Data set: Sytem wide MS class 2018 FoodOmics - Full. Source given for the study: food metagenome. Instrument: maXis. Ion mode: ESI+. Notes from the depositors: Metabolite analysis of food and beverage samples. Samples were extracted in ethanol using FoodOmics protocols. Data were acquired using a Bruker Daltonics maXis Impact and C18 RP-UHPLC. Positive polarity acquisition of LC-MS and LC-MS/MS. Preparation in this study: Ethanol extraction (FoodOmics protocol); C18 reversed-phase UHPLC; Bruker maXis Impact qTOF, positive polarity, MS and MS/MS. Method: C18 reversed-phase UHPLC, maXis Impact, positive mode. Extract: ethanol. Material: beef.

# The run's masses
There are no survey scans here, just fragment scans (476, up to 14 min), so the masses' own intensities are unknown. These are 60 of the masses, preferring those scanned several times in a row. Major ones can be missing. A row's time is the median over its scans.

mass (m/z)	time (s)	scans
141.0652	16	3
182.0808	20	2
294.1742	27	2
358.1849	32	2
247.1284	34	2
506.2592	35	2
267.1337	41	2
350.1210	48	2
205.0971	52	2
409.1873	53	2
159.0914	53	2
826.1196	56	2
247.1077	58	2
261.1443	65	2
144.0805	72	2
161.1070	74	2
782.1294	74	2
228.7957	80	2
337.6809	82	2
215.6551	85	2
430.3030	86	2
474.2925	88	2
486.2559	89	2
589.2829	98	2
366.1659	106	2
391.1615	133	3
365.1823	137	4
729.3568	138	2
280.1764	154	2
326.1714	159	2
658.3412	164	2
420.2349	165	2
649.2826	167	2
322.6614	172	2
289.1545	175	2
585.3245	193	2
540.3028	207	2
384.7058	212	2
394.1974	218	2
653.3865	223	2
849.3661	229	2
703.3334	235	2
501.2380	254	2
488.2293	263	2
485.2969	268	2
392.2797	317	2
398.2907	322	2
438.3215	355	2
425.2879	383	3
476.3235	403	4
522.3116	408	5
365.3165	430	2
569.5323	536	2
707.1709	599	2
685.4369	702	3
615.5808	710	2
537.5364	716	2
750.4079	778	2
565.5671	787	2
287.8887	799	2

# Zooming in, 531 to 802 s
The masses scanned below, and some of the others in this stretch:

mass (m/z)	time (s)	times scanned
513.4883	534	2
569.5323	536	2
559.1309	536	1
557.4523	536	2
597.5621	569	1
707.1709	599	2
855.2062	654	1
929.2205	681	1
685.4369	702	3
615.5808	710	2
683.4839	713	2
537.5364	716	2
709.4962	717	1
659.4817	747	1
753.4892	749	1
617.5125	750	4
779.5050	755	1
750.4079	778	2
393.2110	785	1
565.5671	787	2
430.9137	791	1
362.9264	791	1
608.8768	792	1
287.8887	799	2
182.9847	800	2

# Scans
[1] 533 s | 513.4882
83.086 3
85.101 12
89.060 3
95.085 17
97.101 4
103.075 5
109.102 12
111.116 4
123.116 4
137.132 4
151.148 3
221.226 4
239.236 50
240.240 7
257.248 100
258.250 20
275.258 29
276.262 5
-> Composition C32H65O4+; not identified further. Likely class: Fatty Acyls.
Fragment ions:
  275.258 C16H35O3+
  257.248 C16H33O2+
  239.236 C16H31O+
  221.226 C16H29+
  137.132 C10H17+
  123.116 C9H15+
  109.102 C8H13+
  103.075 C5H11O2+
  97.101 C7H13+
  95.085 C7H11+
  85.101 C6H13+

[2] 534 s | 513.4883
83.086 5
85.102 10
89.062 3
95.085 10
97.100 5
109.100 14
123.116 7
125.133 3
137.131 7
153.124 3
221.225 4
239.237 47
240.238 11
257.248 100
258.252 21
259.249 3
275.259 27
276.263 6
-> Composition C32H65O4+; not identified further. Likely class: Fatty Acyls.
Fragment ions:
  275.259 C16H35O3+
  257.248 C16H33O2+
  239.237 C16H31O+
  221.225 C16H29+
  137.131 C10H17+
  123.116 C9H15+
  109.100 C8H13+
  97.100 C7H13+
  95.085 C7H11+
  85.102 C6H13+
  83.086 C6H11+

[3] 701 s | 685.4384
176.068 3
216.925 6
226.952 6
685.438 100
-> Tentative composition C42H63NaO4P+. Another ion of the same compound would help confirm this.

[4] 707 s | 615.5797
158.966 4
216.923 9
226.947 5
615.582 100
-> Reads as inorganic or metal-containing ion. This scan alone may not settle the call.

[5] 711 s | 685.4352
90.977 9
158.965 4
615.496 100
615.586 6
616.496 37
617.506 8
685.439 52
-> Tentative composition C42H63NaO4P+. Another ion of the same compound would help confirm this. Some main peaks are unassigned, so the spectrum may be mixed.

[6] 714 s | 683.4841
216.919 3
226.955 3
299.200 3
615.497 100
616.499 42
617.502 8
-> Ranked ion formulas (unconfirmed): C39H72O5PS+ 0.09.

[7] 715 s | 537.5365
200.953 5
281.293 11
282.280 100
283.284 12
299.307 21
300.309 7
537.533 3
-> Tentatively N-[2-(hexadecanoylamino)ethyl]hexadecanamide, CCCCCCCCCCCCCCCC(=O)NCCNC(=O)CCCCCCCCCCCCCCC or a related isomer (C34H68N2O2, [M+H]+). Likely class: Fatty Acyls.
Fragment ions:
  537.533 precursor
  299.307 C18H39N2O+
  282.280 C18H36NO+
  281.293 C18H37N2+

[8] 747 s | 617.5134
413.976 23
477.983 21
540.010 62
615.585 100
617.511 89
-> Reads as inorganic or metal-containing ion. This scan alone may not settle the call.

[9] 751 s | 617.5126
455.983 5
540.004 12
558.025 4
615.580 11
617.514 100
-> Reads as inorganic or metal-containing ion. This scan alone may not settle the call.

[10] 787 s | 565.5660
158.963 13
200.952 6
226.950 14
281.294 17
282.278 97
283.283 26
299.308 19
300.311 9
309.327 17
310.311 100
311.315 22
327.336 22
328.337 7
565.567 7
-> [M+H]+ of C36H72N2O2; probably N-[2-(hexadecanoylamino)ethyl]octadecanamide, CCCCCCCCCCCCCCCCCC(=O)NCCNC(=O)CCCCCCCCCCCCCCC or a near isomer. Likely class: Fatty Acyls.
Fragment ions:
  565.567 precursor
  327.336 C20H43N2O+
  310.311 C20H40NO+
  309.327 C20H41N2+
  282.278 C18H36NO+
  281.294 C18H37N2+

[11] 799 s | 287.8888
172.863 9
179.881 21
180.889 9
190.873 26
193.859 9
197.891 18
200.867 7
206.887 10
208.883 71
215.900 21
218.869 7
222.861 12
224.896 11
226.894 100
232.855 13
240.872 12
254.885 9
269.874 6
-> Reads as inorganic or metal-containing ion.

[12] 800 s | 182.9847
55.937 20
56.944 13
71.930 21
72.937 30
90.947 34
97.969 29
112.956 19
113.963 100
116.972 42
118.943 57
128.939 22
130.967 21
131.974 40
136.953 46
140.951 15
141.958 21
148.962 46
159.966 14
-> Reads as inorganic or metal-containing ion.

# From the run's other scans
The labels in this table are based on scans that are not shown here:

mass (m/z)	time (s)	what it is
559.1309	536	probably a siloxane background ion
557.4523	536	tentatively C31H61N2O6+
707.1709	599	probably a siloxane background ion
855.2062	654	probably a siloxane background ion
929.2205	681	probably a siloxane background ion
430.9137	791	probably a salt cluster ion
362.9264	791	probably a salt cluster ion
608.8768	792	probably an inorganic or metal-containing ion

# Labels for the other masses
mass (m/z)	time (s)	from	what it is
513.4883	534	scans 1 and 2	C32H65O4+
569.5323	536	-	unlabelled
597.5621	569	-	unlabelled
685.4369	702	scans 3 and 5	tentatively C42H63NaO4P+
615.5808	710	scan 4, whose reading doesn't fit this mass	unlabelled
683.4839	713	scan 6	unlabelled
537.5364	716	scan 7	tentatively N-[2-(hexadecanoylamino)ethyl]hexadecanamide or an isomer, C34H68N2O2 [M+H]+, usually a lab contaminant
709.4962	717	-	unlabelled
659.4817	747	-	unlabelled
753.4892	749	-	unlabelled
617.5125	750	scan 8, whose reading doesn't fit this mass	unlabelled
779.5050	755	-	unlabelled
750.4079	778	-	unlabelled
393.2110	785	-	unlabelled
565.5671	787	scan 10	likely N-[2-(hexadecanoylamino)ethyl]octadecanamide or an isomer, C36H72N2O2 [M+H]+, usually a lab contaminant
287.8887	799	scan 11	probably an inorganic or metal-containing ion
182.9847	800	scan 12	probably an inorganic or metal-containing ion